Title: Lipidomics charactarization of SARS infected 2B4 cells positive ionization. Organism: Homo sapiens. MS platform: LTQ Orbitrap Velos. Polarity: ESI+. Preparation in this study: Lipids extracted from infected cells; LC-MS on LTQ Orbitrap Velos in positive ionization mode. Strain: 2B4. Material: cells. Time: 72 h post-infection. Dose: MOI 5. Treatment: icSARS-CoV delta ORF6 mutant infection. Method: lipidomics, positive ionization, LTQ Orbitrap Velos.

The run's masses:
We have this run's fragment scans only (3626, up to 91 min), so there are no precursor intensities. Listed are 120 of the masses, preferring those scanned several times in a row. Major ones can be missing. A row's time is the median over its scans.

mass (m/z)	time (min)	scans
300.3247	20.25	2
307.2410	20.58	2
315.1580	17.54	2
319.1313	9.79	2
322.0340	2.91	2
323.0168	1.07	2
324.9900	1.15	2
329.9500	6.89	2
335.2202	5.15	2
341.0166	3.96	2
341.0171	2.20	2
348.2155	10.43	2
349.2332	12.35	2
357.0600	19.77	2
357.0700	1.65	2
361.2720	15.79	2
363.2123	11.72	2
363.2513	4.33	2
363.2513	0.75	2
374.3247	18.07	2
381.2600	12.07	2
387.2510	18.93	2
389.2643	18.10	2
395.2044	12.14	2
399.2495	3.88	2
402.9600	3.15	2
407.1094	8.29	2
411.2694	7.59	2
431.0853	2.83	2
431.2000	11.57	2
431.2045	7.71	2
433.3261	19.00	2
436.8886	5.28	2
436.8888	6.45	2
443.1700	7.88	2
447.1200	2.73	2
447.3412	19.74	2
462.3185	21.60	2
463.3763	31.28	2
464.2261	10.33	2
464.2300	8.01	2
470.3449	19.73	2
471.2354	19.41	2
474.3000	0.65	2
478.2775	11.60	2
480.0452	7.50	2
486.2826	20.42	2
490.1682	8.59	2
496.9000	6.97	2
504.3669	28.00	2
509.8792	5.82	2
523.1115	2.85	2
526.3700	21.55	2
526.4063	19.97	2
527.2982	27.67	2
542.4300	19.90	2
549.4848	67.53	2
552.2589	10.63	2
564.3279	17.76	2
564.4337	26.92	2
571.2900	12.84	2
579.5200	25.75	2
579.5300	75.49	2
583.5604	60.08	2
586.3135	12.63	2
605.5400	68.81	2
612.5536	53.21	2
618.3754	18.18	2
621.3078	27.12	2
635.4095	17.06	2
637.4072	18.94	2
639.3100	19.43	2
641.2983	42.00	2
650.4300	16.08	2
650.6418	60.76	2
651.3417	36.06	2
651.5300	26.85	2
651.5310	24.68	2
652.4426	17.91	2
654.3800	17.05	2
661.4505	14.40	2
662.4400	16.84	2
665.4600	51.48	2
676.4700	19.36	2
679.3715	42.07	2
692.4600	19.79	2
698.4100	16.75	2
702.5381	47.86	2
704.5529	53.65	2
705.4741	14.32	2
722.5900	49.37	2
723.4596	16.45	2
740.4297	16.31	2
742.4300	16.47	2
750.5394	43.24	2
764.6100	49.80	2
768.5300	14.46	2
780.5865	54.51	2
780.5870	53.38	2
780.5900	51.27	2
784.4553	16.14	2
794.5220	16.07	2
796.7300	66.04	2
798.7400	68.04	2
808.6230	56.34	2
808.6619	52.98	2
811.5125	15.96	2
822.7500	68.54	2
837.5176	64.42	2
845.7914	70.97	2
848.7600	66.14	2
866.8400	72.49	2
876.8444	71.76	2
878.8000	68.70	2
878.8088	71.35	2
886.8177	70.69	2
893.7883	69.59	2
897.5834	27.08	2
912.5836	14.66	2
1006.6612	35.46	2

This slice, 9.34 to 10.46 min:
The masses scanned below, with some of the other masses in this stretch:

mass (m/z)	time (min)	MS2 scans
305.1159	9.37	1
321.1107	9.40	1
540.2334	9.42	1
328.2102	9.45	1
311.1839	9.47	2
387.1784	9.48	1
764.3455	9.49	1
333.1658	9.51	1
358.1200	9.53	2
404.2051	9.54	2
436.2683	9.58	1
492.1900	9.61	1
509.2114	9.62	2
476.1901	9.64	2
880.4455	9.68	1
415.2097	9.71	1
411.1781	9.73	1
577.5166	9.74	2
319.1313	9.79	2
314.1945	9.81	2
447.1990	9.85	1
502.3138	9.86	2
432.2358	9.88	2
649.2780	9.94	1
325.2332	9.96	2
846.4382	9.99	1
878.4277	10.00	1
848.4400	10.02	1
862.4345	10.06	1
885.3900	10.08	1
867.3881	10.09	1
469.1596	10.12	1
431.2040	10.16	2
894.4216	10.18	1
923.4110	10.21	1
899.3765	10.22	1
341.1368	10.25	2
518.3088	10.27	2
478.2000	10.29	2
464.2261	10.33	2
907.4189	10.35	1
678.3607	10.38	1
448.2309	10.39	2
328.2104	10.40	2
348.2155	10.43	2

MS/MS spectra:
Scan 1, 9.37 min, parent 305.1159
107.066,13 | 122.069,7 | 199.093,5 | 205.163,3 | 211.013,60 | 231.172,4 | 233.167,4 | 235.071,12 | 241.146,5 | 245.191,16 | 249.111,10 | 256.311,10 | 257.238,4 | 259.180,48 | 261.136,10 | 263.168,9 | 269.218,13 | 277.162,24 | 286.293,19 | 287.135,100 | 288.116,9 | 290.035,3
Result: The ion is C20H17O3+. This scan alone may not settle the call. Some main peaks are unassigned, so the spectrum may be mixed.

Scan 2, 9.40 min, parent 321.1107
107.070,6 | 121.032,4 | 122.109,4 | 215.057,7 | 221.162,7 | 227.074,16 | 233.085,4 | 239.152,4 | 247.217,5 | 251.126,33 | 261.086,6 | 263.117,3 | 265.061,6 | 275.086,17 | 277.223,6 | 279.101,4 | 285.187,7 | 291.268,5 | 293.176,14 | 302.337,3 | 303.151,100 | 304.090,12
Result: The ion is C20H17O4+. This scan alone may not settle the call. Some main peaks are unassigned, so the spectrum may be mixed.

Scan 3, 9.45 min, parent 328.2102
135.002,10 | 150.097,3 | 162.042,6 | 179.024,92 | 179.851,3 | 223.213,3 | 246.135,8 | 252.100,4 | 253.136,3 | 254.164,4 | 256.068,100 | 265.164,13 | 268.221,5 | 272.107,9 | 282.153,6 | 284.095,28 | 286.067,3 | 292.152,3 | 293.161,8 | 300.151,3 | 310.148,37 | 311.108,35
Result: Tentative composition C17H30NO5+. This scan alone may not settle the call. Some main peaks are unassigned, so the spectrum may be mixed.

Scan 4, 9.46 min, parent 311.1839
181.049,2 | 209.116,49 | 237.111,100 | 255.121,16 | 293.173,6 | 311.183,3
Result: Losses from the precursor: C4H8 to 255.121. Likely formula C17H26O5 ([M+H]+, ion C17H27O5+).

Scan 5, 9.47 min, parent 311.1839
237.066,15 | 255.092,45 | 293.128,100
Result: Tentative composition C17H27O5+. This scan alone may not settle the call. Some main peaks are unassigned, so the spectrum may be mixed.

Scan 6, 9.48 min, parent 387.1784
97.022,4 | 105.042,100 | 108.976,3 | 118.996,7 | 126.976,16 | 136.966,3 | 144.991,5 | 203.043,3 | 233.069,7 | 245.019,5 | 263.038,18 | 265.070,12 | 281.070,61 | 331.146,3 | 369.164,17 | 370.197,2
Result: Tentative composition C22H27O6+. This scan alone may not settle the call. Some main peaks are unassigned, so the spectrum may be mixed.

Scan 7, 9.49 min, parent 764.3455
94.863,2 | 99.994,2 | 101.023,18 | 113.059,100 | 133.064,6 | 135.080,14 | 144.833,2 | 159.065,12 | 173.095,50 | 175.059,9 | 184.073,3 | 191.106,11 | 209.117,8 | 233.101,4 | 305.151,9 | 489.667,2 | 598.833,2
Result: Peaks explained: 173.095 C12H13O+, 113.059 C6H9O2+, 101.023 C4H5O3+. Likely formula C38H50O15 ([M+NH4]+, ion C38H54NO15+).

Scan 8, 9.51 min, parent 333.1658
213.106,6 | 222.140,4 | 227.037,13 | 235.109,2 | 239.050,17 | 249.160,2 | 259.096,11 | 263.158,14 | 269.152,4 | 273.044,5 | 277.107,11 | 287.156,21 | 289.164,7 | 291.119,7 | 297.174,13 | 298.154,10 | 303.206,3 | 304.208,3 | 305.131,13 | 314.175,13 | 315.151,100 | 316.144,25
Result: Comes out with scan 4, and the two masses fit one molecule, C17H26O5, as [M+H]+ there and [M+Na]+ here. That would make the ion C17H26NaO5+.

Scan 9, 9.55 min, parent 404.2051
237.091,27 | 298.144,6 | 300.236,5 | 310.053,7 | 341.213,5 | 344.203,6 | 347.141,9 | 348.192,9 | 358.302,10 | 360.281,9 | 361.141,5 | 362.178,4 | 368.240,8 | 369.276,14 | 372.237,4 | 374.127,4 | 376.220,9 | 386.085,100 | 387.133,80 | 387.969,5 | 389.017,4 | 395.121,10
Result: Tentative composition C22H30NO6+. This scan alone may not settle the call. Some main peaks are unassigned, so the spectrum may be mixed.

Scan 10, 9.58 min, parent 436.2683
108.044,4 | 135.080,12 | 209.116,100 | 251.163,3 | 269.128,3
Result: Fragment formulas: 209.116 C12H17O3+, 135.080 C9H11O+. [M+NH4]+ of C24H34O6, probably CC(C)OCC(O)COc1ccc(C(C)(C)c2ccc(OCC(O)CO)cc2)cc1.
Chance of each structure for C24H34O6 [M+NH4]+:
0.78 CC(C)OCC(O)COc1ccc(C(C)(C)c2ccc(OCC(O)CO)cc2)cc1
0.22 none of these

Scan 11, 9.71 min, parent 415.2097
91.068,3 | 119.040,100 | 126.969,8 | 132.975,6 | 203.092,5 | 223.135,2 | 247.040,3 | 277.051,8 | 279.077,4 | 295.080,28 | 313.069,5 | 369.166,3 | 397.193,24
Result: Tentative composition C24H31O6+. This scan alone may not settle the call. Some main peaks are unassigned, so the spectrum may be mixed.

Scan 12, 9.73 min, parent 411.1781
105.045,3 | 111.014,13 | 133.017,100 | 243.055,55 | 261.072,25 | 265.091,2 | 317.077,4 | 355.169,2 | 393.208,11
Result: Tentative composition C24H27O6+. This scan alone may not settle the call. Some main peaks are unassigned, so the spectrum may be mixed.

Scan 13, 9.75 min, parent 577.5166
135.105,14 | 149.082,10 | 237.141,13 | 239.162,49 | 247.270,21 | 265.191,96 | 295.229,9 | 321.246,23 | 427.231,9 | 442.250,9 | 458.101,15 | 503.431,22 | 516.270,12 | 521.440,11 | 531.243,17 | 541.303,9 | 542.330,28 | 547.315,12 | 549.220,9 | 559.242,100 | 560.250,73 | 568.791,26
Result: The ion is C37H69O4+. This scan alone may not settle the call.

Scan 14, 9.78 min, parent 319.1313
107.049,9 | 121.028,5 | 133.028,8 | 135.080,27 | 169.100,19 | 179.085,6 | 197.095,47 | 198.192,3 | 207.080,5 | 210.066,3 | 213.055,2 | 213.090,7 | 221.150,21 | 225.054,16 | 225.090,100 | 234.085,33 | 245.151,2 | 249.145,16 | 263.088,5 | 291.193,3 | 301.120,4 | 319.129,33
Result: Fragment formulas: 225.090 C15H13O2+, 225.054 C14H9O3+, 197.095 C14H13O+, 169.100 C13H13+, 135.080 C9H11O+, 107.049 C7H7O+. Likely formula C21H18O3 ([M+H]+, ion C21H19O3+).

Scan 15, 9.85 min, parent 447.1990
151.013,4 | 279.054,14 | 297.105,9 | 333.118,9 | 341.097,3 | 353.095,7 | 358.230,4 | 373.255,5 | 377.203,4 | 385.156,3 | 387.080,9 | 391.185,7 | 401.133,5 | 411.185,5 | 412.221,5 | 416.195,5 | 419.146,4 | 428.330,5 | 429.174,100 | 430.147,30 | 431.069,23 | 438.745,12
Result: The ion is C24H31O8+. This scan alone may not settle the call. Some main peaks are unassigned, so the spectrum may be mixed.

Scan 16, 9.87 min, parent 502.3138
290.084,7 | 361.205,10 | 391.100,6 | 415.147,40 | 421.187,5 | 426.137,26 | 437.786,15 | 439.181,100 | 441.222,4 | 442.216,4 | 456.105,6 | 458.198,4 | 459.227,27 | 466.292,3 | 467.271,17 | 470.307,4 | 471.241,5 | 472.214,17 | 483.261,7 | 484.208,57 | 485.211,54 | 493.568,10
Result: The ion is C29H44NO6+. This scan alone may not settle the call. Some main peaks are unassigned, so the spectrum may be mixed.

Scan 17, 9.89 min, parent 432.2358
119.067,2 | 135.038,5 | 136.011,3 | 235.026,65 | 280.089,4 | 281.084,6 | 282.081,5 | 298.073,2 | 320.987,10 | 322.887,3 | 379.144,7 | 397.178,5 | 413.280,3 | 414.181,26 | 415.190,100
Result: Tentative composition C24H34NO6+. This scan alone may not settle the call. Some main peaks are unassigned, so the spectrum may be mixed.

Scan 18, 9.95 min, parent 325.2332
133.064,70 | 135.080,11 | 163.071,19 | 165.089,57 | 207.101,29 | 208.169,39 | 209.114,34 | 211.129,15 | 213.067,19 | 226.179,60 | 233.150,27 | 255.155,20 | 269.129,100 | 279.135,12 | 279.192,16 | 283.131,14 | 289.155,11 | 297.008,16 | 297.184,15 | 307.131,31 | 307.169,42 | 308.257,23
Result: Losses from the precursor: C2H6O to 279.192.

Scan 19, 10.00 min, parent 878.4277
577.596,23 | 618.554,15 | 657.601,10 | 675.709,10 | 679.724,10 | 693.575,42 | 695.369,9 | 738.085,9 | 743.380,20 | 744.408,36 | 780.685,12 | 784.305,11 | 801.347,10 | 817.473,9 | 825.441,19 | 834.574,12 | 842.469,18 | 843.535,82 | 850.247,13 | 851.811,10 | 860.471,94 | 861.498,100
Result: Tentative composition C48H64NO14+. Another ion of the same compound would help confirm this. Some main peaks are unassigned, so the spectrum may be mixed.

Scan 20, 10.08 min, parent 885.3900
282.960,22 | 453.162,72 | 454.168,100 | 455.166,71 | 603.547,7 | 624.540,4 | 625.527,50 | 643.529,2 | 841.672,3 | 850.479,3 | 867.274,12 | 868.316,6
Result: Tentative composition C48H60NaO14+. The selected precursor is its M+2 isotope peak.

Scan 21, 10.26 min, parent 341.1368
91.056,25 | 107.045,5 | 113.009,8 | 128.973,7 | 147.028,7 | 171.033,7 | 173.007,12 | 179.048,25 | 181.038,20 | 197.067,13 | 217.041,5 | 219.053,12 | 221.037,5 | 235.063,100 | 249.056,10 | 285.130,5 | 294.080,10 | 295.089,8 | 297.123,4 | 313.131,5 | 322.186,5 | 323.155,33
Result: The ion is C20H21O5+. This scan alone may not settle the call. Some main peaks are unassigned, so the spectrum may be mixed.

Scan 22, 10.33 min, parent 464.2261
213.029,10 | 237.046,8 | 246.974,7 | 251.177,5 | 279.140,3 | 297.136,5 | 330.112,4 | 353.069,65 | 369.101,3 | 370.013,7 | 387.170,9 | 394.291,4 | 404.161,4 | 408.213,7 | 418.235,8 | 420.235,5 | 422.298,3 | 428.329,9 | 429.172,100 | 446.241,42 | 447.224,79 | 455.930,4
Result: Tentative composition C24H34NO8+. Another ion of the same compound would help confirm this. Some main peaks are unassigned, so the spectrum may be mixed.

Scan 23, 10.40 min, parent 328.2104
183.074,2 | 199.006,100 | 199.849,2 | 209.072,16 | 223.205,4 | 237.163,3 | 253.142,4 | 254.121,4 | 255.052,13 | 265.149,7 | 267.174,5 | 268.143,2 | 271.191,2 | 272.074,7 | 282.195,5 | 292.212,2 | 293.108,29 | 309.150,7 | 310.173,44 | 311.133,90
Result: Tentative composition C17H30NO5+. This scan alone may not settle the call. Some main peaks are unassigned, so the spectrum may be mixed.

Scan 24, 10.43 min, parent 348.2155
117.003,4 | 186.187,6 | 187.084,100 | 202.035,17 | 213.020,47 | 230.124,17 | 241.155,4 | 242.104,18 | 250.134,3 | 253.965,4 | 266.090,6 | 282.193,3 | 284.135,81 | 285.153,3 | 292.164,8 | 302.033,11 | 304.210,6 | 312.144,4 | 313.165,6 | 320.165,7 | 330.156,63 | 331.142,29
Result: Tentative composition C20H30NO4+. Some main peaks are unassigned, so the spectrum may be mixed.

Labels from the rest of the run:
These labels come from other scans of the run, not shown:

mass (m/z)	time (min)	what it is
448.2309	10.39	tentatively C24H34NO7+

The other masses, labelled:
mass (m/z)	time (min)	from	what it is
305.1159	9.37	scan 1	probably C20H17O3+ (the spectrum may be mixed)
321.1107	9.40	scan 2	probably C20H17O4+ (the spectrum may be mixed)
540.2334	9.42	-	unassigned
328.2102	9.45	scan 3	tentatively C17H30NO5+ (the spectrum may be mixed)
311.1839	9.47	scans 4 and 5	probably C17H26O5 [M+H]+
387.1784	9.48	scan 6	tentatively C22H27O6+ (the spectrum may be mixed)
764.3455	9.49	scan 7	probably C38H50O15 [M+NH4]+
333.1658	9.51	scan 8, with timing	probably [M+Na]+ of the molecule that gives 311.1839 (C17H26O5)
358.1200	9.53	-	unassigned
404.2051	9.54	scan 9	tentatively C22H30NO6+ (the spectrum may be mixed)
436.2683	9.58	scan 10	likely CC(C)OCC(O)COc1ccc(C(C)(C)c2ccc(OCC(O)CO)cc2)cc1, C24H34O6 [M+NH4]+, usually a lab contaminant
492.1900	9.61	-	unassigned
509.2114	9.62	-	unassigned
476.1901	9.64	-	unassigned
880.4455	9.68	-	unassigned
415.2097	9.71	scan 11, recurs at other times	tentatively C24H31O6+ (the spectrum may be mixed) (perhaps background, or a peak's tail)
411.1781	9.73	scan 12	tentatively C24H27O6+ (the spectrum may be mixed)
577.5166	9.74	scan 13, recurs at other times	probably C37H69O4+ (perhaps background, or a peak's tail)
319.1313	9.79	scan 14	probably C21H18O3 [M+H]+
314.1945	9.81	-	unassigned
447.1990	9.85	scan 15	probably C24H31O8+ (the spectrum may be mixed)
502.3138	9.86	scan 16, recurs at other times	probably C29H44NO6+ (the spectrum may be mixed) (perhaps background, or a peak's tail)
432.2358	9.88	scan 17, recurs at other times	tentatively C24H34NO6+ (the spectrum may be mixed) (perhaps background, or a peak's tail)
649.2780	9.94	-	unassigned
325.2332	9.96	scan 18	unassigned
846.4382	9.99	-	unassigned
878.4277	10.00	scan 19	tentatively C48H64NO14+ (the spectrum may be mixed)
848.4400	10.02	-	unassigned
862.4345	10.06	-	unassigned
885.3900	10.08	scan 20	perhaps an isotope peak of C48H60NaO14+
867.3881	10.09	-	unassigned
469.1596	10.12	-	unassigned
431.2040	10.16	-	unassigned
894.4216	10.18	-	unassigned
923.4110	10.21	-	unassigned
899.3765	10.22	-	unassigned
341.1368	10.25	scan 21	probably C20H21O5+ (the spectrum may be mixed)
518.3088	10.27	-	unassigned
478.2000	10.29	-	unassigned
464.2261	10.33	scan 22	tentatively C24H34NO8+ (the spectrum may be mixed)
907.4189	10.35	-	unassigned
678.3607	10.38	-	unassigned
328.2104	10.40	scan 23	tentatively C17H30NO5+ (the spectrum may be mixed)
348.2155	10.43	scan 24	tentatively C20H30NO4+ (the spectrum may be mixed)

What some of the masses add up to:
- At 9.47 min, 2 masses probably come from one molecule, C17H26O5: 311.1839 [M+H]+ and 333.1658 [M+Na]+.